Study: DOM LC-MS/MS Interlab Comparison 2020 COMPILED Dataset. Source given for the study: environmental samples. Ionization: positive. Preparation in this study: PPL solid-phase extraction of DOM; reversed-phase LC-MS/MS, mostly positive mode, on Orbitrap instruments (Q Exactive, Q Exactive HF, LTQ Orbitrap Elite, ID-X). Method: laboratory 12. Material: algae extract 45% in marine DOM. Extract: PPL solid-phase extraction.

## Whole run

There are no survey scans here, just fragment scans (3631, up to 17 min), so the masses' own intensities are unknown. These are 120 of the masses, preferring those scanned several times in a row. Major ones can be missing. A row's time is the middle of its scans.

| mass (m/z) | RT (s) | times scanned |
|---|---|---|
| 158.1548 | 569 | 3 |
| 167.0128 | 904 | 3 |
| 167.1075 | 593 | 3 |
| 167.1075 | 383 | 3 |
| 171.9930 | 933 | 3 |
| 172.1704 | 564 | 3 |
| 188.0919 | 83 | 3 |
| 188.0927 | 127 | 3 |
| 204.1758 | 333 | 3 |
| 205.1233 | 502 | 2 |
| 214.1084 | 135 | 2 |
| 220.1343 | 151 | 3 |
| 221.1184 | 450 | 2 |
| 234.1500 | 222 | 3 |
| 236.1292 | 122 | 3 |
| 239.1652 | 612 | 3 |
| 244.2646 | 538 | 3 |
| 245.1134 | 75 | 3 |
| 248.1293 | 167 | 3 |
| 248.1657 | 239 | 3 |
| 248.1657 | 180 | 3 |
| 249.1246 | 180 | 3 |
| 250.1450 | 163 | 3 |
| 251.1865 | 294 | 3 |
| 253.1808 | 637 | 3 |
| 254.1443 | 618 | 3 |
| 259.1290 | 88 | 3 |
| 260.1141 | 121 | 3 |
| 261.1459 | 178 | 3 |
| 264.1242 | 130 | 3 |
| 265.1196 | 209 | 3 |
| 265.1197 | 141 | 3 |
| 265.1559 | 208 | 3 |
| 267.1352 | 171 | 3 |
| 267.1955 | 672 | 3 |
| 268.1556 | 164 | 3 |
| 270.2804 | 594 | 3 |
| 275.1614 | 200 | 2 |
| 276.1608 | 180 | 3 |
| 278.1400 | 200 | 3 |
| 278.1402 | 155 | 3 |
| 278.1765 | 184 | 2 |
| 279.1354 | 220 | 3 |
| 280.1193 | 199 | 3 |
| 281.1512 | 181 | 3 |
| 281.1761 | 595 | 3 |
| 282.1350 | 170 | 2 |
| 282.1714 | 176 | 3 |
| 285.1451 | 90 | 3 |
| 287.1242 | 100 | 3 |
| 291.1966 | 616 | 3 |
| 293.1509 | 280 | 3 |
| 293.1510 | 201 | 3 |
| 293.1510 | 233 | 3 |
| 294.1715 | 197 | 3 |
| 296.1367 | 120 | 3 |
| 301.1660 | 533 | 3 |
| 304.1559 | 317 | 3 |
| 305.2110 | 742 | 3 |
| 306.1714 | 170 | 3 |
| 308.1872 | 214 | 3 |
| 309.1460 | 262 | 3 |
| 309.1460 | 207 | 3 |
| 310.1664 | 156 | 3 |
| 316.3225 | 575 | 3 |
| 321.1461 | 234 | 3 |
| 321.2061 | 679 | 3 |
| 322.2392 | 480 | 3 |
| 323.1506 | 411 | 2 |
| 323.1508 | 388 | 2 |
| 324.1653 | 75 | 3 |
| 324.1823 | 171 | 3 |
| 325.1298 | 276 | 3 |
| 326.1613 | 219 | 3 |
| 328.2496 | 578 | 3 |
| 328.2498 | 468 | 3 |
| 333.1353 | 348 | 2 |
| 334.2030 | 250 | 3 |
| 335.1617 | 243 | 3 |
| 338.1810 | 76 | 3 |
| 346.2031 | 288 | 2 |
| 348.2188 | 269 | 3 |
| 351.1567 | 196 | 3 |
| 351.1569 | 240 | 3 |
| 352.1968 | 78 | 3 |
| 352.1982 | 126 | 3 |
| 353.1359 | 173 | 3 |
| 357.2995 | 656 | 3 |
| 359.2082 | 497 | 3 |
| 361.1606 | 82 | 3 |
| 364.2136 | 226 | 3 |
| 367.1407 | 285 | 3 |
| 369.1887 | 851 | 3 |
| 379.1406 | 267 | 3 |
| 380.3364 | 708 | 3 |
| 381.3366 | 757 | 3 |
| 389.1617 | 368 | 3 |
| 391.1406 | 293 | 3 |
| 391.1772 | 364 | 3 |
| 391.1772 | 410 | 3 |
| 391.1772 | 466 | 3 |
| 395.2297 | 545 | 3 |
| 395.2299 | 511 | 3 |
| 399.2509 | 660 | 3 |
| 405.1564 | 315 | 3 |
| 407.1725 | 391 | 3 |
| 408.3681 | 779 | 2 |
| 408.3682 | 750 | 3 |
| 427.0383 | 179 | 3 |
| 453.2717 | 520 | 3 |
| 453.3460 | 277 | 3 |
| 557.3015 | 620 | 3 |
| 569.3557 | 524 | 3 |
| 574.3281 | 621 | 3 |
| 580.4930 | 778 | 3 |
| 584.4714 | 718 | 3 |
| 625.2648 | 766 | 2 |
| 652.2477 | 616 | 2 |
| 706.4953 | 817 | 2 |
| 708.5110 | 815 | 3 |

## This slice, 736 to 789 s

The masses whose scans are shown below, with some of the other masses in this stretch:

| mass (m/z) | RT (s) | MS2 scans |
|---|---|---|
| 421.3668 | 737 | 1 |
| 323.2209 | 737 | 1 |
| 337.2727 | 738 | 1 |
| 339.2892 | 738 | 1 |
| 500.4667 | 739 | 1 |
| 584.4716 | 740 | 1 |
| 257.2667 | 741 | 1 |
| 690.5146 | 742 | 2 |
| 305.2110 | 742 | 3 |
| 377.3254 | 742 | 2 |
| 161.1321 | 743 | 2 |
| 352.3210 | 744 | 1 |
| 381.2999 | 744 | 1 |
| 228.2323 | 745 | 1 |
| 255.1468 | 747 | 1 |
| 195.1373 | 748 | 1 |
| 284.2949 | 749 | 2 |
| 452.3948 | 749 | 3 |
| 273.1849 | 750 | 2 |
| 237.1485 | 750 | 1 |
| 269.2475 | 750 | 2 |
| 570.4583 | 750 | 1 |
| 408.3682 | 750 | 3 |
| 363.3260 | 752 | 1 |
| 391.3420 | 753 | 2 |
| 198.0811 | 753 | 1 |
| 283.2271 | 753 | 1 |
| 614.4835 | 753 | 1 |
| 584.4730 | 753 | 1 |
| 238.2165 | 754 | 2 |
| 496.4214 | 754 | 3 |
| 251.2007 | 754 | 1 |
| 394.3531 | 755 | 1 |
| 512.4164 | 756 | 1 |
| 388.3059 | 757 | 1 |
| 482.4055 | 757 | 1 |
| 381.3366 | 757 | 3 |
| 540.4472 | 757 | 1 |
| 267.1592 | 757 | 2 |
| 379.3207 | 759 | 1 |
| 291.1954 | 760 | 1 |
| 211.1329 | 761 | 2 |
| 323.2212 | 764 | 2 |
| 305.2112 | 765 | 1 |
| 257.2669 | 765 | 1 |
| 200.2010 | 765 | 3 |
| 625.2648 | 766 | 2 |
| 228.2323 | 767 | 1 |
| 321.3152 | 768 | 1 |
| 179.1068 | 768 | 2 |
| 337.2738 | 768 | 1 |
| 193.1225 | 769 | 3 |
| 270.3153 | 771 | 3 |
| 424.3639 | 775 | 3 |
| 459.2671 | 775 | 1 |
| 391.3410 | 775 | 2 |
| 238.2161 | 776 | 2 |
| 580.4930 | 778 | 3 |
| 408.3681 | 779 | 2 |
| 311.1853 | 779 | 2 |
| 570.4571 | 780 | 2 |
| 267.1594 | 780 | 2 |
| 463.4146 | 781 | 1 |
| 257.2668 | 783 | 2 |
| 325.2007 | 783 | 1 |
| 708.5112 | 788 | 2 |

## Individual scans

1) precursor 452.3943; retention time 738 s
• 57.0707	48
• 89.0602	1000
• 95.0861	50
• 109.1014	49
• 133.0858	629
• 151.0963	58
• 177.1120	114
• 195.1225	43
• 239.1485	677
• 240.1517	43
[M+NH4]+ of C24H50O6; probably CCCCCCCCCCCCCCOCCOCCOCCOCCOCCO or a near isomer.
Peak formulas, by exact mass:
  57.0707 C4H9+
  95.0861 C7H11+
  109.1014 C8H13+

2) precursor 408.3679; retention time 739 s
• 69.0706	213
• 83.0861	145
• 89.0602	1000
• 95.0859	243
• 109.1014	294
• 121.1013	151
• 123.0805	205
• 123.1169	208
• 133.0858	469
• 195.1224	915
Ion formula probably C22H50NO5+. A better scan would help confirm this.
Peak formulas, by exact mass:
  69.0706 C5H9+
  83.0861 C6H11+
  95.0859 C7H11+
  109.1014 C8H13+
  123.1169 C9H15+
Candidates for C22H46O5 [M+NH4]+, with the chance of each:
  2-[2-[2-(2-tetradecoxyethoxy)ethoxy]ethoxy]ethanol, CCCCCCCCCCCCCCOCCOCCOCCOCCO (0.13)
  not listed (0.87)

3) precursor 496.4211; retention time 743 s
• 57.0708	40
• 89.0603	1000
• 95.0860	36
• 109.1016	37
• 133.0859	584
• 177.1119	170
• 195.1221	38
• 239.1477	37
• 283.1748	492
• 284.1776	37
C26H58NO7+; most likely C26H54O7 as [M+NH4]+. No structure assigned.
Peak formulas, by exact mass:
  57.0708 C4H9+

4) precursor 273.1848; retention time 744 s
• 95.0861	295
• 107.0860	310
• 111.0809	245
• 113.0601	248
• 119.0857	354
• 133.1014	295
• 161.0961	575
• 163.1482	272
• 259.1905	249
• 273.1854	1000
Ion formula probably C18H25O2+. This ion alone may not settle the call.
Peak formulas, by exact mass:
  95.0861 C7H11+
  107.0860 C8H11+
  111.0809 C7H11O+
  113.0601 C6H9O2+
  119.0857 C9H11+
  163.1482 C12H19+
  273.1854 precursor

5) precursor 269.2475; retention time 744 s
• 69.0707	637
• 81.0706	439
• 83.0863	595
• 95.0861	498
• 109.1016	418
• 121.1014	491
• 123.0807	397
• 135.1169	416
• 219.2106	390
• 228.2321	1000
C17H33O2+; most likely C17H32O2 as [M+H]+. No structure assigned. A better scan would help confirm this.
Peak formulas, by exact mass:
  69.0707 C5H9+
  81.0706 C6H9+
  83.0863 C6H11+
  95.0861 C7H11+
  109.1016 C8H13+
  135.1169 C10H15+

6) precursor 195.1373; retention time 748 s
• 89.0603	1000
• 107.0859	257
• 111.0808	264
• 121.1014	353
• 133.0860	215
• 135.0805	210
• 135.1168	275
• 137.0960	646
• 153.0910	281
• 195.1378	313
Precursor loses C3H6 to 153.0910, C2H4O2 to 135.1168. Small ions: 107.0859 C8H11+, 89.0603 C4H9O2+.

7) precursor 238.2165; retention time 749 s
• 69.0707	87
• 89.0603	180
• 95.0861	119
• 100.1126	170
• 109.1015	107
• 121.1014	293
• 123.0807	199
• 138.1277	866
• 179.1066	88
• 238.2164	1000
Small ions: 109.1015 C8H13+, 100.1126 C6H14N+, 95.0861 C7H11+, 69.0707 C5H9+.

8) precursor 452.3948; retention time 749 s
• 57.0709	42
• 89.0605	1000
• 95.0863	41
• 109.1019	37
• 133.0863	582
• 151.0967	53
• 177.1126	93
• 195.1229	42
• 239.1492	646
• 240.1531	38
[M+NH4]+ of C24H50O6; probably CCCCCCCCCCCCCCOCCOCCOCCOCCOCCO or a near isomer.
Peak formulas, by exact mass:
  57.0709 C4H9+
  95.0863 C7H11+
  151.0967 C6H15O4+
  239.1492 C10H23O6+

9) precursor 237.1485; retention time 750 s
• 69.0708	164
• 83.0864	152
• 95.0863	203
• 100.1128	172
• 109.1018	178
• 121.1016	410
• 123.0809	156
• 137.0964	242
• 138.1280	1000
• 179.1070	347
C14H21O3+; most likely C14H20O3 as [M+H]+. No structure assigned.
Peak formulas, by exact mass:
  69.0708 C5H9+
  83.0864 C6H11+
  95.0863 C7H11+
  109.1018 C8H13+
  137.0964 C9H13O+
  179.1070 C11H15O2+

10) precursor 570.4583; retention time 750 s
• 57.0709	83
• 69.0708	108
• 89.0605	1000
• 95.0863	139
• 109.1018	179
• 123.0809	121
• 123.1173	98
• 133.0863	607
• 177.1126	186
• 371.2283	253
C29H64NO9+; most likely C29H60O9 as [M+NH4]+. No structure assigned. A better scan would help confirm this.
Peak formulas, by exact mass:
  57.0709 C4H9+
  69.0708 C5H9+
  89.0605 C4H9O2+
  95.0863 C7H11+
  109.1018 C8H13+
  123.1173 C9H15+
  177.1126 C8H17O4+
  371.2283 C16H35O9+
Candidates for C29H60O9 [M+NH4]+, with the chance of each:
  CCCCCCCCCCCC(C)OCCOCCOCCOCCOCCOCCOCCOCCO (0.19)
  CCCCCCCCCCCCCOCCOCCOCCOCCOCCOCCOCCOCCO (0.10)
  CCCCCCCCCCC(CC)OCCOCCOCCOCCOCCOCCOCCOCCO (in silico) (0.03)
  not listed (0.68)

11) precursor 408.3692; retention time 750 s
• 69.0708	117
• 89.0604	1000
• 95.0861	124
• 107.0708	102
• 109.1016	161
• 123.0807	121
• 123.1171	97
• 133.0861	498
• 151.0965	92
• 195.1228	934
Tentatively 2-[2-[2-(2-tetradecoxyethoxy)ethoxy]ethoxy]ethanol, CCCCCCCCCCCCCCOCCOCCOCCOCCO or a related isomer (C22H46O5, [M+NH4]+). Class: Organooxygen compounds.
Peak formulas, by exact mass:
  69.0708 C5H9+
  95.0861 C7H11+
  107.0708 C4H11O3+
  109.1016 C8H13+
  123.1171 C9H15+
  151.0965 C6H15O4+

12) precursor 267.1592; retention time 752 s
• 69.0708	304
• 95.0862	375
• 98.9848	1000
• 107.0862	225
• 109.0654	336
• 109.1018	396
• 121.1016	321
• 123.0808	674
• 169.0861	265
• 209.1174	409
Ion formula C15H23O4+; adduct and structure open.
Peak formulas, by exact mass:
  69.0708 C5H9+
  95.0862 C7H11+
  107.0862 C8H11+
  109.0654 C7H9O+
  109.1018 C8H13+
  169.0861 C9H13O3+

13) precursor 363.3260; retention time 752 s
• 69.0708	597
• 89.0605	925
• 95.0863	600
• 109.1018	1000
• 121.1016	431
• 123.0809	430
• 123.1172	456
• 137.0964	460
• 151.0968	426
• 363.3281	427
Small ions: 123.1172 C9H15+, 109.1018 C8H13+, 95.0863 C7H11+, 89.0605 C4H9O2+, 69.0708 C5H9+.

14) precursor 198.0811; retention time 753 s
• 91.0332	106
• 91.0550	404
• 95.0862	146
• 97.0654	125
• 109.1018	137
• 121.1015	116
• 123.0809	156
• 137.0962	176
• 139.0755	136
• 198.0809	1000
Ion formula probably C7H12N5S+. This spectrum alone may not be enough to confirm it.
Peak formulas, by exact mass:
  91.0332 C2H7N2S+
  137.0962 C7H11N3+•
  198.0809 precursor
Candidates for C7H11N5S [M+H]+, with the chance of each:
  2-N-cyclopropyl-6-methylsulfanyl-1,3,5-triazine-2,4-diamine, CSc1nc(N)nc(NC2CC2)n1 (0.25)
  6-methylsulfanyl-2-N-prop-2-enyl-1,3,5-triazine-2,4-diamine, C=CCNc1nc(N)nc(SC)n1 (0.04)
  not listed (0.71)

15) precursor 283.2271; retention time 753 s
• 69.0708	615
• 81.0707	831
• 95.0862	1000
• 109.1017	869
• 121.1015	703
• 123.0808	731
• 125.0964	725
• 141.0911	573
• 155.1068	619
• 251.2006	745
Tentatively the lipid FA 16:2;O methyl ester (C17H30O3, [M+H]+).
Peak formulas, by exact mass:
  69.0708 C5H9+
  81.0707 C6H9+
  95.0862 C7H11+
  109.1017 C8H13+
  125.0964 C8H13O+
  141.0911 C8H13O2+
  155.1068 C9H15O2+

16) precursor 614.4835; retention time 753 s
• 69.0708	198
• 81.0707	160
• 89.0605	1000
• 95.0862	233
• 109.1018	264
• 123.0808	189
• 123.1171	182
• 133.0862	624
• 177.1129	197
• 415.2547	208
Small ions: 123.1171 C9H15+, 109.1018 C8H13+, 95.0862 C7H11+, 89.0605 C4H9O2+, 81.0707 C6H9+, 69.0708 C5H9+. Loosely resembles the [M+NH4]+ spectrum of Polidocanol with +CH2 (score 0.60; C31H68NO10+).

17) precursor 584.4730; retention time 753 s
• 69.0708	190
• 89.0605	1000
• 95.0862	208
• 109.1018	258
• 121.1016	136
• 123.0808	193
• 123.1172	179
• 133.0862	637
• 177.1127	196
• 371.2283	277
Tentatively CCCCCCCCCCCCCCOCCOCCOCCOCCOCCOCCOCCOCCO or a related isomer (C30H62O9, [M+NH4]+). A better scan would help confirm this.
Peak formulas, by exact mass:
  69.0708 C5H9+
  89.0605 C4H9O2+
  95.0862 C7H11+
  109.1018 C8H13+
  123.1172 C9H15+
  177.1127 C8H17O4+
  371.2283 C16H35O9+

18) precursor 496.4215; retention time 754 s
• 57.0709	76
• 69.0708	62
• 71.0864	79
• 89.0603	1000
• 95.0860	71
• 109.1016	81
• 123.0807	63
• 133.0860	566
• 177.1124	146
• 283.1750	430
C26H58NO7+; most likely C26H54O7 as [M+NH4]+. No structure assigned.
Peak formulas, by exact mass:
  57.0709 C4H9+
  69.0708 C5H9+
  71.0864 C5H11+
  95.0860 C7H11+
  109.1016 C8H13+

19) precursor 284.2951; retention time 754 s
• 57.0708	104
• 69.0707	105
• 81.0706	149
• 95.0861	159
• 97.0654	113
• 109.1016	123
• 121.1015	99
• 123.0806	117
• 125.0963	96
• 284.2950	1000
Ion formula probably C18H38NO+.
Peak formulas, by exact mass:
  57.0708 C4H9+
  69.0707 C5H9+
  81.0706 C6H9+
  95.0861 C7H11+
  97.0654 C6H9O+
  109.1016 C8H13+
  125.0963 C8H13O+
  284.2950 precursor

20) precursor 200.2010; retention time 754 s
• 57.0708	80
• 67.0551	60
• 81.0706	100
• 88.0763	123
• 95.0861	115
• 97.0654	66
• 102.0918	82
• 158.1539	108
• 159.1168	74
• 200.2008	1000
C12H26NO+; most likely C12H25NO as [M+H]+. No structure assigned.
Peak formulas, by exact mass:
  57.0708 C4H9+
  67.0551 C5H7+
  81.0706 C6H9+
  88.0763 C4H10NO+
  95.0861 C7H11+
  97.0654 C6H9O+
  102.0918 C5H12NO+
  158.1539 C9H20NO+
  200.2008 precursor

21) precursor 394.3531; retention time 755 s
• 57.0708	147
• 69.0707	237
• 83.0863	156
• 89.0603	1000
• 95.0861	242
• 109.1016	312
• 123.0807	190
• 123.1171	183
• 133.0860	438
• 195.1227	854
C21H48NO5+; most likely C21H44O5 as [M+NH4]+. No structure assigned. A better scan would help confirm this.
Peak formulas, by exact mass:
  57.0708 C4H9+
  69.0707 C5H9+
  83.0863 C6H11+
  95.0861 C7H11+
  109.1016 C8H13+
  123.1171 C9H15+
Candidates for C21H44O5 [M+NH4]+, with the chance of each:
  2-[2-[2-(2-tridecoxyethoxy)ethoxy]ethoxy]ethanol, CCCCCCCCCCCCCOCCOCCOCCOCCO (0.10)
  2-[2-[2-(2-tridecan-7-yloxyethoxy)ethoxy]ethoxy]ethanol, CCCCCCC(CCCCCC)OCCOCCOCCOCCO (0.05)
  CCCCCCCCCCCC(C)OCCOCCOCCOCCO (in silico) (0.04)
  not listed (0.81)

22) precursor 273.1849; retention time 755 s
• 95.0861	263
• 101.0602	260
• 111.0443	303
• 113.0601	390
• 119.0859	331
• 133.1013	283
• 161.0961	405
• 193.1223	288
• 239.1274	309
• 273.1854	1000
Ion formula probably C18H25O2+. May be an in-source fragment.
Peak formulas, by exact mass:
  95.0861 C7H11+
  101.0602 C5H9O2+
  111.0443 C6H7O2+
  113.0601 C6H9O2+
  119.0859 C9H11+
  161.0961 C11H13O+
  273.1854 precursor

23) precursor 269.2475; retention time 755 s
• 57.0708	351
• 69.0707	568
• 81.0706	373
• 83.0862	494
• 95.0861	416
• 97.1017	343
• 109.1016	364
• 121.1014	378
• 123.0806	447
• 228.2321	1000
C17H33O2+; most likely C17H32O2 as [M+H]+. No structure assigned.
Peak formulas, by exact mass:
  57.0708 C4H9+
  69.0707 C5H9+
  81.0706 C6H9+
  83.0862 C6H11+
  95.0861 C7H11+
  97.1017 C7H13+
  109.1016 C8H13+

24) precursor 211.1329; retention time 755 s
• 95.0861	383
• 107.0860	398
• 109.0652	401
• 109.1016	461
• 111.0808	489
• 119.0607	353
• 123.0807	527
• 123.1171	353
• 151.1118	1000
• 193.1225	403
C12H19O3+; most likely C12H18O3 as [M+H]+. No structure assigned.
Peak formulas, by exact mass:
  95.0861 C7H11+
  107.0860 C8H11+
  109.0652 C7H9O+
  109.1016 C8H13+
  111.0808 C7H11O+
  123.1171 C9H15+
  151.1118 C10H15O+

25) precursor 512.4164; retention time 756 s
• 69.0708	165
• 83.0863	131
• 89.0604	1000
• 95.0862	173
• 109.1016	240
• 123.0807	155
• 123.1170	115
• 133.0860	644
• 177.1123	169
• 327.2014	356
Tentatively Dodecylheptaglycol, CCCCCCCCCCCCOCCOCCOCCOCCOCCOCCOCCO or a related isomer (C26H54O8, [M+NH4]+). A better scan would help confirm this.
Peak formulas, by exact mass:
  69.0708 C5H9+
  83.0863 C6H11+
  89.0604 C4H9O2+
  95.0862 C7H11+
  109.1016 C8H13+
  123.1170 C9H15+
  177.1123 C8H17O4+

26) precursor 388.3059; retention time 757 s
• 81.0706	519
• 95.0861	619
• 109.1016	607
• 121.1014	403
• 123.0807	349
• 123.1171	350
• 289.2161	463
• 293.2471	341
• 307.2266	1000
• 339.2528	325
Small ions: 123.1171 C9H15+, 109.1016 C8H13+, 95.0861 C7H11+, 81.0706 C6H9+.

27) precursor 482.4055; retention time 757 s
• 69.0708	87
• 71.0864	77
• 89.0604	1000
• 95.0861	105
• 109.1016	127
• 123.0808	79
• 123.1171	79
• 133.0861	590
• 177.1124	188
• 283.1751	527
C25H56NO7+; most likely C25H52O7 as [M+NH4]+. No structure assigned.
Peak formulas, by exact mass:
  69.0708 C5H9+
  71.0864 C5H11+
  95.0861 C7H11+
  109.1016 C8H13+
  123.1171 C9H15+
Candidates for C25H52O7 [M+NH4]+, with the chance of each:
  CCCCCCCCCCCCCOCCOCCOCCOCCOCCOCCO (0.13)
  CCCCCCCCCCCC(C)OCCOCCOCCOCCOCCOCCO (in silico) (0.07)
  not listed (0.80)

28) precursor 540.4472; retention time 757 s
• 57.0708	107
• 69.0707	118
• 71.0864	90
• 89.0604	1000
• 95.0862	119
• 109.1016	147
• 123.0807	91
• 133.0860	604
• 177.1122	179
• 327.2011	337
Ion formula probably C28H62NO8+. A better scan would help confirm this.
Peak formulas, by exact mass:
  57.0708 C4H9+
  69.0707 C5H9+
  71.0864 C5H11+
  95.0862 C7H11+
  109.1016 C8H13+
Candidates for C28H58O8 [M+NH4]+, with the chance of each:
  CCCCCCCCCCCCCCOCCOCCOCCOCCOCCOCCOCCO (0.24)
  not listed (0.76)

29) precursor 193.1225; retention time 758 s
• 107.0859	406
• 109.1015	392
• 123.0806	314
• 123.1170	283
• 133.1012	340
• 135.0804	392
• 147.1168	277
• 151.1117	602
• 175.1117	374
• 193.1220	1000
Precursor loses H2O to 175.1117, C2H2O to 151.1117, CH2O2 to 147.1168. Small ions: 123.1170 C9H15+, 109.1015 C8H13+, 107.0859 C8H11+.

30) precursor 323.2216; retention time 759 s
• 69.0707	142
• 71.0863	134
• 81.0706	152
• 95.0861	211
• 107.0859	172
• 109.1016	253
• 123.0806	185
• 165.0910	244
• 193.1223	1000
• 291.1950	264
C19H31O4+; most likely C19H30O4 as [M+H]+. No structure assigned.
Peak formulas, by exact mass:
  69.0707 C5H9+
  71.0863 C5H11+
  81.0706 C6H9+
  95.0861 C7H11+
  107.0859 C8H11+
  109.1016 C8H13+
  165.0910 C10H13O2+

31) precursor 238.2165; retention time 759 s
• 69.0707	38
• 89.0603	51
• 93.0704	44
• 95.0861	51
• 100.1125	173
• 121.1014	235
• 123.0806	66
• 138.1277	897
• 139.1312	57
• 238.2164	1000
Small ions: 100.1125 C6H14N+, 95.0861 C7H11+.

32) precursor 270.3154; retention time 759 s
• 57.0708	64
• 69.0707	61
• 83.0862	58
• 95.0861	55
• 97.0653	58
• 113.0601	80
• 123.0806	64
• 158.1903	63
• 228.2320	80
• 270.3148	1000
Small ions: 69.0707 C5H9+, 57.0708 C4H9+.

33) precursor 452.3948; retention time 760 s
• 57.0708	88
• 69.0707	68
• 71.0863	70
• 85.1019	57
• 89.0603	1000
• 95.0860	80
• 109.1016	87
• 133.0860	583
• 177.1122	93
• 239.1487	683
[M+NH4]+ of C24H50O6; probably CCCCCCCCCCCCCCOCCOCCOCCOCCOCCO or a near isomer.
Peak formulas, by exact mass:
  57.0708 C4H9+
  69.0707 C5H9+
  71.0863 C5H11+
  85.1019 C6H13+
  95.0860 C7H11+
  109.1016 C8H13+

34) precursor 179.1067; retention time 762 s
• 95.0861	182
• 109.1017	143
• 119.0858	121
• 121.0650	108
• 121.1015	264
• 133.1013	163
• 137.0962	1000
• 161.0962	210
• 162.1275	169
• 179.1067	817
C11H15O2+; most likely C11H14O2 as [M+H]+. No structure assigned.
Peak formulas, by exact mass:
  95.0861 C7H11+
  109.1017 C8H13+
  119.0858 C9H11+
  121.0650 C8H9O+
  137.0962 C9H13O+
  161.0962 C11H13O+
  179.1067 precursor
Candidates for C11H14O2 [M+H]+, with the chance of each:
  3-acetyl-2,4,4-trimethylcyclohexa-2,5-dien-1-one, CC(=O)C1=C(C)C(=O)C=CC1(C)C (0.16)
  2,6-dimethyl-6-(2-oxopropyl)cyclohexa-2,4-dien-1-one, CC(=O)CC1(C)C=CC=C(C)C1=O (0.10)
  5-acetyl-4,6,6-trimethylcyclohexa-2,4-dien-1-one, CC(=O)C1=C(C)C=CC(=O)C1(C)C (0.07)
  not listed (0.67)

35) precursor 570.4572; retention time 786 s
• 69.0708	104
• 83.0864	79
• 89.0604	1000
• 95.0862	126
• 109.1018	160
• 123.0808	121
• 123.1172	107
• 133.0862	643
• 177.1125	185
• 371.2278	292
Ion formula probably C33H64NO4S+.
Peak formulas, by exact mass:
  69.0708 C5H9+
  83.0864 C6H11+
  95.0862 C7H11+
  109.1018 C8H13+
  123.1172 C9H15+
  371.2278 C20H35O4S+

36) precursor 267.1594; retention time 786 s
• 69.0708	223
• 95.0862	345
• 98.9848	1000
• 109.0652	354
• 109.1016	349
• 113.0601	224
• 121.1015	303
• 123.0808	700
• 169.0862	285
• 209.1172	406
Ion formula C15H23O4+; adduct and structure open.
Peak formulas, by exact mass:
  69.0708 C5H9+
  95.0862 C7H11+
  109.0652 C7H9O+
  109.1016 C8H13+
  113.0601 C6H9O2+
  169.0862 C9H13O3+

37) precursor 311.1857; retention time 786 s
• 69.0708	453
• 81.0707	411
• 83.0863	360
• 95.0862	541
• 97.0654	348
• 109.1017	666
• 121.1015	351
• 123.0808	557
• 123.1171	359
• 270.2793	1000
Small ions: 123.1171 C9H15+, 109.1017 C8H13+, 97.0654 C6H9O+, 95.0862 C7H11+, 83.0863 C6H11+, 81.0707 C6H9+, 69.0708 C5H9+.

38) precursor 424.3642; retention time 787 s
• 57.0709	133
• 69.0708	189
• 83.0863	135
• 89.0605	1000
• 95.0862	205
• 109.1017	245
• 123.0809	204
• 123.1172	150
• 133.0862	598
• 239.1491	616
[M+NH4]+ of C22H46O6; probably Laureth-5, CCCCCCCCCCCCOCCOCCOCCOCCOCCO or a near isomer.
Peak formulas, by exact mass:
  57.0709 C4H9+
  69.0708 C5H9+
  83.0863 C6H11+
  95.0862 C7H11+
  109.1017 C8H13+
  123.1172 C9H15+
Candidates for C22H46O6 [M+NH4]+, with the chance of each:
  Laureth-5, CCCCCCCCCCCCOCCOCCOCCOCCOCCO (0.18)
  CCCCCCCCCCC(C)OCCOCCOCCOCCOCCO (0.08)
  CCCCCCCCCC(CC)OCCOCCOCCOCCOCCO (0.05)
  not listed (0.69)

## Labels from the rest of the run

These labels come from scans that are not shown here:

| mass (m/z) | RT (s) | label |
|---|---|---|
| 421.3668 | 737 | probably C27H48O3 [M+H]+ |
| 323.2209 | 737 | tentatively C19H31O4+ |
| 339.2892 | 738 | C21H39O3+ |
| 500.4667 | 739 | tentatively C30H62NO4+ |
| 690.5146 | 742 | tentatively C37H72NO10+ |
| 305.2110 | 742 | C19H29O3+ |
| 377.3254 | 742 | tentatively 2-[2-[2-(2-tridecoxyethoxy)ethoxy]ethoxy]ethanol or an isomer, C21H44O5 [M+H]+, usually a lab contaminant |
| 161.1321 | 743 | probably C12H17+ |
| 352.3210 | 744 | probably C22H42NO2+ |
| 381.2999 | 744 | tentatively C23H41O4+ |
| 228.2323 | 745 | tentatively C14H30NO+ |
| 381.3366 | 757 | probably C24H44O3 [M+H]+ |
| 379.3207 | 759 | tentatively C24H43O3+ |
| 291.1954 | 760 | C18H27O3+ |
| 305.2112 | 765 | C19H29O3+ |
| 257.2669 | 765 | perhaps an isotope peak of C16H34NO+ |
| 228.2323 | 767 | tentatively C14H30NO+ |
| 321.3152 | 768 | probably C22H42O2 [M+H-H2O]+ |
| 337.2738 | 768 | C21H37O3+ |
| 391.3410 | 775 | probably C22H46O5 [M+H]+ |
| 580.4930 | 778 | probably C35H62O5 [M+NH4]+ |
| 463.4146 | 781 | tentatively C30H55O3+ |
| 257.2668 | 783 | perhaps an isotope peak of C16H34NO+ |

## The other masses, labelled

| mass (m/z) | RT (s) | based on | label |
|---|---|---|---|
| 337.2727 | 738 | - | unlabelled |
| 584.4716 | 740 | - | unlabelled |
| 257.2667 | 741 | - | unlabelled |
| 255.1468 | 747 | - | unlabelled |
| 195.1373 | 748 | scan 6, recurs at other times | unlabelled (perhaps background, or a peak's tail) |
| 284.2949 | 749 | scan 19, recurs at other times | tentatively C18H38NO+ (perhaps background, or a peak's tail) |
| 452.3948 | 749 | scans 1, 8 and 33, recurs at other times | likely CCCCCCCCCCCCCCOCCOCCOCCOCCOCCO or an isomer, C24H50O6 [M+NH4]+, usually a lab contaminant (perhaps background, or a peak's tail) |
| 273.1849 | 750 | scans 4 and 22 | tentatively C18H25O2+ |
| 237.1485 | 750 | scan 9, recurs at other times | probably C14H20O3 [M+H]+ (perhaps background, or a peak's tail) |
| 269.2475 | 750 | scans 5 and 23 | probably C17H32O2 [M+H]+ |
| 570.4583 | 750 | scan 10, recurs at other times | probably C29H60O9 [M+NH4]+ (perhaps background, or a peak's tail) |
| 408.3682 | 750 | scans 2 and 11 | tentatively 2-[2-[2-(2-tetradecoxyethoxy)ethoxy]ethoxy]ethanol or an isomer, C22H46O5 [M+NH4]+, usually a lab contaminant |
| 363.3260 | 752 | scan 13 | unlabelled |
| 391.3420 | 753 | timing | probably [M+H]+ of the molecule that gives 408.3682 (C22H46O5), usually a lab contaminant |
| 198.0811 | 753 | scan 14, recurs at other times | tentatively C7H12N5S+ (perhaps background, or a peak's tail) |
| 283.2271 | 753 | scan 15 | tentatively FA 16:2;O methyl ester, C17H30O3 [M+H]+ |
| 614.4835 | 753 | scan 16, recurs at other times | unlabelled (perhaps background, or a peak's tail) |
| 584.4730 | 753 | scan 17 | tentatively CCCCCCCCCCCCCCOCCOCCOCCOCCOCCOCCOCCOCCO or an isomer, C30H62O9 [M+NH4]+, usually a lab contaminant |
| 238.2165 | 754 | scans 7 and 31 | unlabelled |
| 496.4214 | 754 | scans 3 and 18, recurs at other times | probably C26H54O7 [M+NH4]+ (perhaps background, or a peak's tail) |
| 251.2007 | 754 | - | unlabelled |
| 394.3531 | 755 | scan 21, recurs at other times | probably C21H44O5 [M+NH4]+ (perhaps background, or a peak's tail) |
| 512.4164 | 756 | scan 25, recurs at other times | tentatively Dodecylheptaglycol or an isomer, C26H54O8 [M+NH4]+, usually a lab contaminant (perhaps background, or a peak's tail) |
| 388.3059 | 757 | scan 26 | unlabelled |
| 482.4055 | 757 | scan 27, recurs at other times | probably C25H52O7 [M+NH4]+ (perhaps background, or a peak's tail) |
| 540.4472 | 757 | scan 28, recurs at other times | tentatively C28H62NO8+ (perhaps background, or a peak's tail) |
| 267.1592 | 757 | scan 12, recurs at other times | C15H23O4+ (perhaps background, or a peak's tail) |
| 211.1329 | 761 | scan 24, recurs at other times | probably C12H18O3 [M+H]+ (perhaps background, or a peak's tail) |
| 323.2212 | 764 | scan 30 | probably C19H30O4 [M+H]+ |
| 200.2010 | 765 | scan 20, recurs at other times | probably C12H25NO [M+H]+ (perhaps background, or a peak's tail) |
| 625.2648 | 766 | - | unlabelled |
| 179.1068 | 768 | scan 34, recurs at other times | probably C11H14O2 [M+H]+ (perhaps background, or a peak's tail) |
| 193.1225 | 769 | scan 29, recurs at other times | unlabelled (perhaps background, or a peak's tail) |
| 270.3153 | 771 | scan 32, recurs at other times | unlabelled (perhaps background, or a peak's tail) |
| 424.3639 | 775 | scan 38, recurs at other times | likely Laureth-5 or an isomer, C22H46O6 [M+NH4]+, usually a lab contaminant (perhaps background, or a peak's tail) |
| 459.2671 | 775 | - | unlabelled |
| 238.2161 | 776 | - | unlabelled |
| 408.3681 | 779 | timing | probably [M+NH4]+ of the molecule that gives 391.3410 (C22H46O5) |
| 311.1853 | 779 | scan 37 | unlabelled |
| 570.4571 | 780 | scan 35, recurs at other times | tentatively C33H64NO4S+ (perhaps background, or a peak's tail) |
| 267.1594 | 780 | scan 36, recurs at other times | C15H23O4+ (perhaps background, or a peak's tail) |
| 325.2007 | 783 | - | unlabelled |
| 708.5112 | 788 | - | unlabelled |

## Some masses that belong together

- At 750 s, 2 masses probably come from one molecule, tentatively 2-[2-[2-(2-tetradecoxyethoxy)ethoxy]ethoxy]ethanol or an isomer (C22H46O5), usually a lab contaminant: 408.3682 [M+NH4]+ and 391.3420 [M+H]+.
- At 775 s, 2 masses probably come from one molecule, C22H46O5: 391.3410 [M+H]+ and 408.3681 [M+NH4]+.